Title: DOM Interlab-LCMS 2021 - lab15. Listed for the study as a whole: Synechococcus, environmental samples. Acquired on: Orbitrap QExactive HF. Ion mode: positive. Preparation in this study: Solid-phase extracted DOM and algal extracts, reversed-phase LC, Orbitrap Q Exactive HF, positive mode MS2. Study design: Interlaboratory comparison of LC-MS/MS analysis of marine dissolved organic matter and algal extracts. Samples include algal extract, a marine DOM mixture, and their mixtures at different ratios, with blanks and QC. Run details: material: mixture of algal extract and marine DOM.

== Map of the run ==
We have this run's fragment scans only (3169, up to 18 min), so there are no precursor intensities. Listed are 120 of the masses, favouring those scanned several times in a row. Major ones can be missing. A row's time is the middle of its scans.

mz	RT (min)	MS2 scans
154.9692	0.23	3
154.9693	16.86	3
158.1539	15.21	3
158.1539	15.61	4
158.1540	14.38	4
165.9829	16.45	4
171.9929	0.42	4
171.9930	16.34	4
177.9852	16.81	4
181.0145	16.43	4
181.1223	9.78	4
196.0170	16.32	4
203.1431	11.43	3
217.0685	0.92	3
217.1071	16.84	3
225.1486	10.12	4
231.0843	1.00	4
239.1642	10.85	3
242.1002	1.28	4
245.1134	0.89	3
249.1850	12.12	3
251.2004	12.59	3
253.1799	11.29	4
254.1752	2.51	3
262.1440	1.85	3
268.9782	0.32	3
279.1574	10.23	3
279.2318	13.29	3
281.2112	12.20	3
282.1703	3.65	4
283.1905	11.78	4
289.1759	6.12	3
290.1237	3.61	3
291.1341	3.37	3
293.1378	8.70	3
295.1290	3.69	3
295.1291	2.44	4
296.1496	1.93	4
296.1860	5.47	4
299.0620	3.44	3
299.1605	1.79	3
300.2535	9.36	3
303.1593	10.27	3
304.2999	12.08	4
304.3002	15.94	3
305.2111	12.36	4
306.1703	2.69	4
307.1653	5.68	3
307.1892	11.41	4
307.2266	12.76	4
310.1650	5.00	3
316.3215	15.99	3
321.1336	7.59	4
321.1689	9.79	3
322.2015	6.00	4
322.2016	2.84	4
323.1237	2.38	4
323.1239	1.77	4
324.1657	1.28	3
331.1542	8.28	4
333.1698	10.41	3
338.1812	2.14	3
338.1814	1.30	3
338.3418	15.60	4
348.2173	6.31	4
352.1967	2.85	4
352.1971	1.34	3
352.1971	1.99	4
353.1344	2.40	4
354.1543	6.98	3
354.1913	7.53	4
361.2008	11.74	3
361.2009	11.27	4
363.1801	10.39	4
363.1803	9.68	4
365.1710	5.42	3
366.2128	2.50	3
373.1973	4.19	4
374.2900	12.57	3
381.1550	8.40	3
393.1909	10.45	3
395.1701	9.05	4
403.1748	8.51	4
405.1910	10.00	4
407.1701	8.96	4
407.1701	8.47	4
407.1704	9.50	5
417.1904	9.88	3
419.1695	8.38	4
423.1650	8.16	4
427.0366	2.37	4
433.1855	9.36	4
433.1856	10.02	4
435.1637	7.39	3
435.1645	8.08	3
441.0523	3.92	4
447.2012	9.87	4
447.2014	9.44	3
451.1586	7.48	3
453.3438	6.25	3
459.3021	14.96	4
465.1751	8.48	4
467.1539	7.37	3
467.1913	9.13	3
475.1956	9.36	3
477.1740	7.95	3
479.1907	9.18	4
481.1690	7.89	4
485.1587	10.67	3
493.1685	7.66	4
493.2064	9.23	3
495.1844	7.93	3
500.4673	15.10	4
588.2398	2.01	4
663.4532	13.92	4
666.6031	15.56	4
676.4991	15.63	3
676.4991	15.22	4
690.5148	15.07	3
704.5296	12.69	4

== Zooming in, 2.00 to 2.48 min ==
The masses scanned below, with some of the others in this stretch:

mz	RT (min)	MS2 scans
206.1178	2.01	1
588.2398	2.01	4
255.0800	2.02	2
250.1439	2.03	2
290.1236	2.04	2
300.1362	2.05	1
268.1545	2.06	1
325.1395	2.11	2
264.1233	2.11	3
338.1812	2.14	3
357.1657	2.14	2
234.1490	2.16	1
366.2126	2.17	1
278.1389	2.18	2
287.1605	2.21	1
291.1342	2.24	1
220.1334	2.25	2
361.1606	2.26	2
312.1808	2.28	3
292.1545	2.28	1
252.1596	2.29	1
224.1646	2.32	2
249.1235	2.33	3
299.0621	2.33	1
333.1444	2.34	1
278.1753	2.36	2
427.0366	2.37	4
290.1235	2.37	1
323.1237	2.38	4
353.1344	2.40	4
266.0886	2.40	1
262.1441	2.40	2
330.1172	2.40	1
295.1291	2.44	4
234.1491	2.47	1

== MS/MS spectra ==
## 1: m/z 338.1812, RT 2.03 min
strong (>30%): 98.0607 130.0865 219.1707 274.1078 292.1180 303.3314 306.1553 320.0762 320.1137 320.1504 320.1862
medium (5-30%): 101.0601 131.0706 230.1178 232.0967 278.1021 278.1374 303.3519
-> Tentative composition C14H28NO8+. This spectrum alone may not be enough to confirm it.

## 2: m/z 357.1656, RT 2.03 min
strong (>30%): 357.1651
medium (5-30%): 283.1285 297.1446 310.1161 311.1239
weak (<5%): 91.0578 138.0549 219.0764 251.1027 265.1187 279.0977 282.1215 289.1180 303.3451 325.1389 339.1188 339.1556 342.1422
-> Tentative composition C16H25N2O7+.
Peak formulas, by exact mass: 357.1651 precursor; 342.1422 C15H22N2O7+•; 339.1556 C16H23N2O6+; 311.1239 C14H19N2O6+; 310.1161 C14H18N2O6+•; 297.1446 C14H21N2O5+; 282.1215 C13H18N2O5+•; 279.0977 C13H15N2O5+; 265.1187 C13H17N2O4+; 251.1027 C12H15N2O4+; 138.0549 C7H8NO2+

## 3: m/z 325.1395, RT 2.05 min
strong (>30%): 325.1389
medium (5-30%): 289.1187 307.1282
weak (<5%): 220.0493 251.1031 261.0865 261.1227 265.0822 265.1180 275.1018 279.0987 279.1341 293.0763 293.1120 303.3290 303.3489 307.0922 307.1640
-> C15H21N2O6+; most likely C15H20N2O6 as [M+H]+. No structure assigned.

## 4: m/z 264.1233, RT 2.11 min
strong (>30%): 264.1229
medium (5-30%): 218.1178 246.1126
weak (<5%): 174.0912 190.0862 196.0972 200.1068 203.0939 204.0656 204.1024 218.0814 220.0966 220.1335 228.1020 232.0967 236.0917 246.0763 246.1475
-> C14H18NO4+; most likely C14H17NO4 as [M+H]+. No structure assigned.
Peak formulas, by exact mass: 264.1229 precursor; 246.1126 C14H16NO3+; 232.0967 C13H14NO3+; 228.1020 C14H14NO2+; 220.1335 C13H18NO2+; 218.1178 C13H16NO2+; 218.0814 C12H12NO3+; 204.1024 C12H14NO2+; 196.0972 C10H14NO3+

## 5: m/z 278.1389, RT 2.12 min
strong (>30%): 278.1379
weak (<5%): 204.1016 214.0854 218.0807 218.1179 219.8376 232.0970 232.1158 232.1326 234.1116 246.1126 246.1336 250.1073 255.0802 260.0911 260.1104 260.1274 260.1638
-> Tentative composition C15H20NO4+.

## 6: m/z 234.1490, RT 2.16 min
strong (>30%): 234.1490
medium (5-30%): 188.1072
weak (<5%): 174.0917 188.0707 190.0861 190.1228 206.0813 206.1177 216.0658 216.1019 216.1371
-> Composition C14H20NO2+; not identified further.
Peak formulas, by exact mass: 234.1490 precursor; 206.1177 C12H16NO2+; 190.1228 C12H16NO+; 190.0861 C11H12NO2+; 188.1072 C12H14NO+; 174.0917 C11H12NO+

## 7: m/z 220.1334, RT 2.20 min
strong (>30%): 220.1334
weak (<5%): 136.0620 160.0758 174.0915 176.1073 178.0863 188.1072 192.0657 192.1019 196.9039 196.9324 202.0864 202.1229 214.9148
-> Composition C13H18NO2+; not identified further.

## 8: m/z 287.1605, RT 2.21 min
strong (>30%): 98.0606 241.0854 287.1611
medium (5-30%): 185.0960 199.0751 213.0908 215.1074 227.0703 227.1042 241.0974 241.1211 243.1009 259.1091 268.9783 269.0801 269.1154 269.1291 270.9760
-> Tentative composition C13H23N2O5+. A better scan would help confirm this.

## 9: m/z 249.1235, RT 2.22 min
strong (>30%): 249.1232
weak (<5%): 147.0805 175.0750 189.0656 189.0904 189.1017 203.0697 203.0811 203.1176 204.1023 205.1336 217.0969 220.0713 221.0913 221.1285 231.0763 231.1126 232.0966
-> Composition C13H17N2O3+; not identified further.
Peak formulas, by exact mass: 249.1232 precursor; 232.0966 C13H14NO3+; 231.1126 C13H15N2O2+; 221.1285 C12H17N2O2+; 217.0969 C12H13N2O2+; 205.1336 C12H17N2O+; 204.1023 C12H14NO2+; 203.1176 C12H15N2O+; 203.0811 C11H11N2O2+; 189.1017 C11H13N2O+; 189.0656 C10H9N2O2+; 175.0750 C11H11O2+; 147.0805 C10H11O+

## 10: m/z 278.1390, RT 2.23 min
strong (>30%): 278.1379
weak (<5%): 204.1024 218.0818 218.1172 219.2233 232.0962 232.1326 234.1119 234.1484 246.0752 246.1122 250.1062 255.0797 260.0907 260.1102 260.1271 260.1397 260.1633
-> Tentative composition C15H20NO4+. Another ion of the same compound would help confirm this.

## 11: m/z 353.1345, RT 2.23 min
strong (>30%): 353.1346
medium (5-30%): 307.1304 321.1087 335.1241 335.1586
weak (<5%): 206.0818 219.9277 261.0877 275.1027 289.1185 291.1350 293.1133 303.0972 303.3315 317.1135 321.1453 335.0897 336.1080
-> Tentative composition C16H21N2O7+.
Peak formulas, by exact mass: 353.1346 precursor; 336.1080 C16H18NO7+; 335.1241 C16H19N2O6+; 321.1087 C15H17N2O6+; 317.1135 C16H17N2O5+; 307.1304 C15H19N2O5+; 293.1133 C14H17N2O5+; 291.1350 C15H19N2O4+; 289.1185 C15H17N2O4+; 275.1027 C14H15N2O4+; 261.0877 C13H13N2O4+; 206.0818 C11H12NO3+

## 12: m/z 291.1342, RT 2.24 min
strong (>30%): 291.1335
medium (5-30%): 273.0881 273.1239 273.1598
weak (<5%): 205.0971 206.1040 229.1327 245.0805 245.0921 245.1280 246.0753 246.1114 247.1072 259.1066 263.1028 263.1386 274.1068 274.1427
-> Composition C15H19N2O4+; not identified further.

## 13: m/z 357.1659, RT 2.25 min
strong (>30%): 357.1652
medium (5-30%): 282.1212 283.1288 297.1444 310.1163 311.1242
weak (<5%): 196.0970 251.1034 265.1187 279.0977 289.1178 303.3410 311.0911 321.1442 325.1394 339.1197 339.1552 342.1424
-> Tentative composition C16H25N2O7+.
Peak formulas, by exact mass: 357.1652 precursor; 342.1424 C15H22N2O7+•; 339.1552 C16H23N2O6+; 325.1394 C15H21N2O6+; 311.1242 C14H19N2O6+; 310.1163 C14H18N2O6+•; 297.1444 C14H21N2O5+; 283.1288 C13H19N2O5+; 282.1212 C13H18N2O5+•; 279.0977 C13H15N2O5+; 265.1187 C13H17N2O4+; 251.1034 C12H15N2O4+; 196.0970 C10H14NO3+

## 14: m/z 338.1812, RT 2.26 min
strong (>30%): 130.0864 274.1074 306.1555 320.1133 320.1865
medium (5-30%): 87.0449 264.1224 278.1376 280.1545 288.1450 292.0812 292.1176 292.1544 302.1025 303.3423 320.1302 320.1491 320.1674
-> Tentative composition C14H28NO8+. This spectrum alone may not be enough to confirm it.

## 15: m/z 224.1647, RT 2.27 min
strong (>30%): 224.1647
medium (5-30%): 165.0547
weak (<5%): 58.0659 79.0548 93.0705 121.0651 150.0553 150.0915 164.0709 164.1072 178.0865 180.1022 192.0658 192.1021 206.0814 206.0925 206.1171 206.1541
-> Tentative composition C13H22NO2+. This spectrum alone may not be enough to confirm it.

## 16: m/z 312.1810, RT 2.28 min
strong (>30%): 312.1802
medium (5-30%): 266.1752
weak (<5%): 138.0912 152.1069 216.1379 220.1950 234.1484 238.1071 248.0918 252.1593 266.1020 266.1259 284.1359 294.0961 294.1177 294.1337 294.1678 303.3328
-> Tentative composition C16H26NO5+.

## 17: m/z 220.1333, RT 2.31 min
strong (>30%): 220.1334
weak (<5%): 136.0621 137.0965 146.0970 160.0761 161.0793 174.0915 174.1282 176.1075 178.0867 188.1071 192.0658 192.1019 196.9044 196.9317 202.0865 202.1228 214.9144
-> Composition C13H18NO2+; not identified further.
Peak formulas, by exact mass: 220.1334 precursor; 202.1228 C13H16NO+; 192.1019 C11H14NO2+; 188.1071 C12H14NO+; 178.0867 C10H12NO2+; 176.1075 C11H14NO+; 174.1282 C12H16N+; 174.0915 C11H12NO+; 160.0761 C10H10NO+; 146.0970 C10H12N+; 137.0965 C9H13O+

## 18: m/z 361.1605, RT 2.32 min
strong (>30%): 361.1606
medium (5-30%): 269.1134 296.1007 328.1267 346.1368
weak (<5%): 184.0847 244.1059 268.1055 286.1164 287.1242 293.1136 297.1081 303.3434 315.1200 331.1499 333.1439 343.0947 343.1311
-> C15H25N2O8+; most likely C15H24N2O8 as [M+H]+. No structure assigned.
Peak formulas, by exact mass: 361.1606 precursor; 331.1499 C14H23N2O7+; 328.1267 C14H20N2O7+•; 315.1200 C13H19N2O7+; 297.1081 C13H17N2O6+; 296.1007 C13H16N2O6+•; 293.1136 C14H17N2O5+; 287.1242 C12H19N2O6+; 269.1134 C12H17N2O5+; 268.1055 C12H16N2O5+•; 244.1059 C10H16N2O5+•

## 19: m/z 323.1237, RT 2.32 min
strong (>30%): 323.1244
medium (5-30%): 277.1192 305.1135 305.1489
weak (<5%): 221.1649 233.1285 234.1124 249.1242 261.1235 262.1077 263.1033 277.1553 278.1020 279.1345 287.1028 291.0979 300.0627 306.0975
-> Composition C15H19N2O6+; not identified further.
Peak formulas, by exact mass: 323.1244 precursor; 306.0975 C15H16NO6+; 305.1135 C15H17N2O5+; 291.0979 C14H15N2O5+; 287.1028 C15H15N2O4+; 279.1345 C14H19N2O4+; 278.1020 C14H16NO5+; 277.1192 C14H17N2O4+; 263.1033 C13H15N2O4+; 262.1077 C14H16NO4+; 261.1235 C14H17N2O3+; 249.1242 C13H17N2O3+; 234.1124 C13H16NO3+; 233.1285 C13H17N2O2+

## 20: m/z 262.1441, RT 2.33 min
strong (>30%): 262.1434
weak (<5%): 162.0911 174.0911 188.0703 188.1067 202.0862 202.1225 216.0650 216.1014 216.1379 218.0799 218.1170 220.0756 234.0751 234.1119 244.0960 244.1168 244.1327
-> Composition C15H20NO3+; not identified further.

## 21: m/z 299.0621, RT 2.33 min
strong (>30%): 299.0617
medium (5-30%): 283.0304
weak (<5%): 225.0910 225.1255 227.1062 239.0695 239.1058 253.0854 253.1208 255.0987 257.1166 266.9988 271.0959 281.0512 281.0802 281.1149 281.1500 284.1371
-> Neutral losses: H2O to 281.0512. No formula scored well. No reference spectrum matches.

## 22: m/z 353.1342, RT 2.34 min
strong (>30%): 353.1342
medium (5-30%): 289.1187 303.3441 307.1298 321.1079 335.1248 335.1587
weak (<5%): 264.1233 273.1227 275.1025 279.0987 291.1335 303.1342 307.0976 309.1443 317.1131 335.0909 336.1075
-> Tentative composition C16H21N2O7+.
Peak formulas, by exact mass: 353.1342 precursor; 335.1248 C16H19N2O6+; 317.1131 C16H17N2O5+; 309.1443 C15H21N2O5+; 307.1298 C15H19N2O5+; 289.1187 C15H17N2O4+; 279.0987 C13H15N2O5+; 275.1025 C14H15N2O4+; 264.1233 C14H18NO4+

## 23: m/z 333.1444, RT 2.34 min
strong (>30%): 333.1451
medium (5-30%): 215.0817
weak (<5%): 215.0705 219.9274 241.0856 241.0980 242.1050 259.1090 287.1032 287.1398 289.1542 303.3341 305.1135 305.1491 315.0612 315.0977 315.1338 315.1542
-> Tentative composition C17H21N2O5+.
Peak formulas, by exact mass: 333.1451 precursor; 315.1338 C17H19N2O4+; 305.1135 C15H17N2O5+; 287.1398 C16H19N2O3+; 287.1032 C15H15N2O4+; 259.1090 C14H15N2O3+; 242.1050 C14H14N2O2+•; 241.0980 C14H13N2O2+; 241.0856 C15H13O3+; 215.0817 C12H11N2O2+; 215.0705 C13H11O3+

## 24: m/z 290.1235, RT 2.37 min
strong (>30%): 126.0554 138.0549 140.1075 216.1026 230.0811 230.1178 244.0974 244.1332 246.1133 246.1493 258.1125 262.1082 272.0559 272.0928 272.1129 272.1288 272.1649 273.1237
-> Tentative composition C12H20NO7+.

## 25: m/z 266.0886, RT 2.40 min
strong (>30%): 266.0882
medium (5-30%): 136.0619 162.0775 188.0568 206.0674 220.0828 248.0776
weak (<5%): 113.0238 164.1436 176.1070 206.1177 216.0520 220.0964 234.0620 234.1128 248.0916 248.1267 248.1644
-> C10H12N5O4+; most likely C10H11N5O4 as [M+H]+. No structure assigned.
Peak formulas, by exact mass: 266.0882 precursor; 248.0776 C10H10N5O3+; 234.0620 C9H8N5O3+; 220.0828 C9H10N5O2+; 216.0520 C9H6N5O2+; 206.0674 C8H8N5O2+; 188.0568 C8H6N5O+; 162.0775 C7H8N5+; 136.0619 C5H6N5+; 113.0238 C5H5O3+

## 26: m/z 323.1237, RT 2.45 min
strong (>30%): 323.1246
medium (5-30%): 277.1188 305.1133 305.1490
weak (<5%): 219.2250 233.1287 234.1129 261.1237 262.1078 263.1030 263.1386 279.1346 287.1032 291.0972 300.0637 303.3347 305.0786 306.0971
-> Tentative composition C15H19N2O6+.
Peak formulas, by exact mass: 323.1246 precursor; 306.0971 C15H16NO6+; 305.1133 C15H17N2O5+; 287.1032 C15H15N2O4+; 279.1346 C14H19N2O4+; 277.1188 C14H17N2O4+; 263.1030 C13H15N2O4+; 262.1078 C14H16NO4+; 261.1237 C14H17N2O3+; 234.1129 C13H16NO3+; 233.1287 C13H17N2O2+

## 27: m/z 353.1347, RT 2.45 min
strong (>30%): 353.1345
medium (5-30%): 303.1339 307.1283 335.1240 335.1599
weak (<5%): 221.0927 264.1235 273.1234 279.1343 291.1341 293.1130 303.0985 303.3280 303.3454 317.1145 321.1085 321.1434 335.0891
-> Tentative composition C16H21N2O7+.
Peak formulas, by exact mass: 353.1345 precursor; 335.1240 C16H19N2O6+; 321.1085 C15H17N2O6+; 317.1145 C16H17N2O5+; 303.0985 C15H15N2O5+; 293.1130 C14H17N2O5+; 291.1341 C15H19N2O4+; 279.1343 C14H19N2O4+; 273.1234 C15H17N2O3+; 264.1235 C14H18NO4+; 221.0927 C11H13N2O3+

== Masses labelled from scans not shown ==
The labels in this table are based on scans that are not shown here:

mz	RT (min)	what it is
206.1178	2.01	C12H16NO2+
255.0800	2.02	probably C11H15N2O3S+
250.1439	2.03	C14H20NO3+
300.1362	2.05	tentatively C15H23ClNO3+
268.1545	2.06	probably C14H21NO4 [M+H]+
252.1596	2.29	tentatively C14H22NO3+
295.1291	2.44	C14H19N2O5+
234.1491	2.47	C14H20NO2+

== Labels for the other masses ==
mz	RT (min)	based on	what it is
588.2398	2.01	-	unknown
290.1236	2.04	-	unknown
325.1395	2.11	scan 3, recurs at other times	probably C15H20N2O6 [M+H]+ (perhaps background, or a peak's tail)
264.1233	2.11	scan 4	probably C14H17NO4 [M+H]+
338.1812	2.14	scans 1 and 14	tentatively C14H28NO8+
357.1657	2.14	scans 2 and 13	tentatively C16H25N2O7+
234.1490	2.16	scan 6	C14H20NO2+
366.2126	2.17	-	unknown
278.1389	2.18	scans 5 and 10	tentatively C15H20NO4+
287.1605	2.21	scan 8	tentatively C13H23N2O5+
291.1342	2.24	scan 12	probably C15H19N2O4+
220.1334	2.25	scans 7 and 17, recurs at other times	probably C13H18NO2+ (perhaps background, or a peak's tail)
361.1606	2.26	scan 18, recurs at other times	probably C15H24N2O8 [M+H]+ (perhaps background, or a peak's tail)
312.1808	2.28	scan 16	tentatively C16H26NO5+
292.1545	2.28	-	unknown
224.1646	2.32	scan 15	tentatively C13H22NO2+
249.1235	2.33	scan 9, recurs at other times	C13H17N2O3+ (perhaps background, or a peak's tail)
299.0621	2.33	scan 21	unknown
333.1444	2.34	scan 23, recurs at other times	tentatively C17H21N2O5+ (perhaps background, or a peak's tail)
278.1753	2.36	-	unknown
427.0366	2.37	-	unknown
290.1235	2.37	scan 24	tentatively C12H20NO7+
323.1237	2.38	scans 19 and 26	C15H19N2O6+
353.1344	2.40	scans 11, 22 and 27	tentatively C16H21N2O7+
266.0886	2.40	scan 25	probably C10H11N5O4 [M+H]+
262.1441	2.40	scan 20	probably C15H20NO3+
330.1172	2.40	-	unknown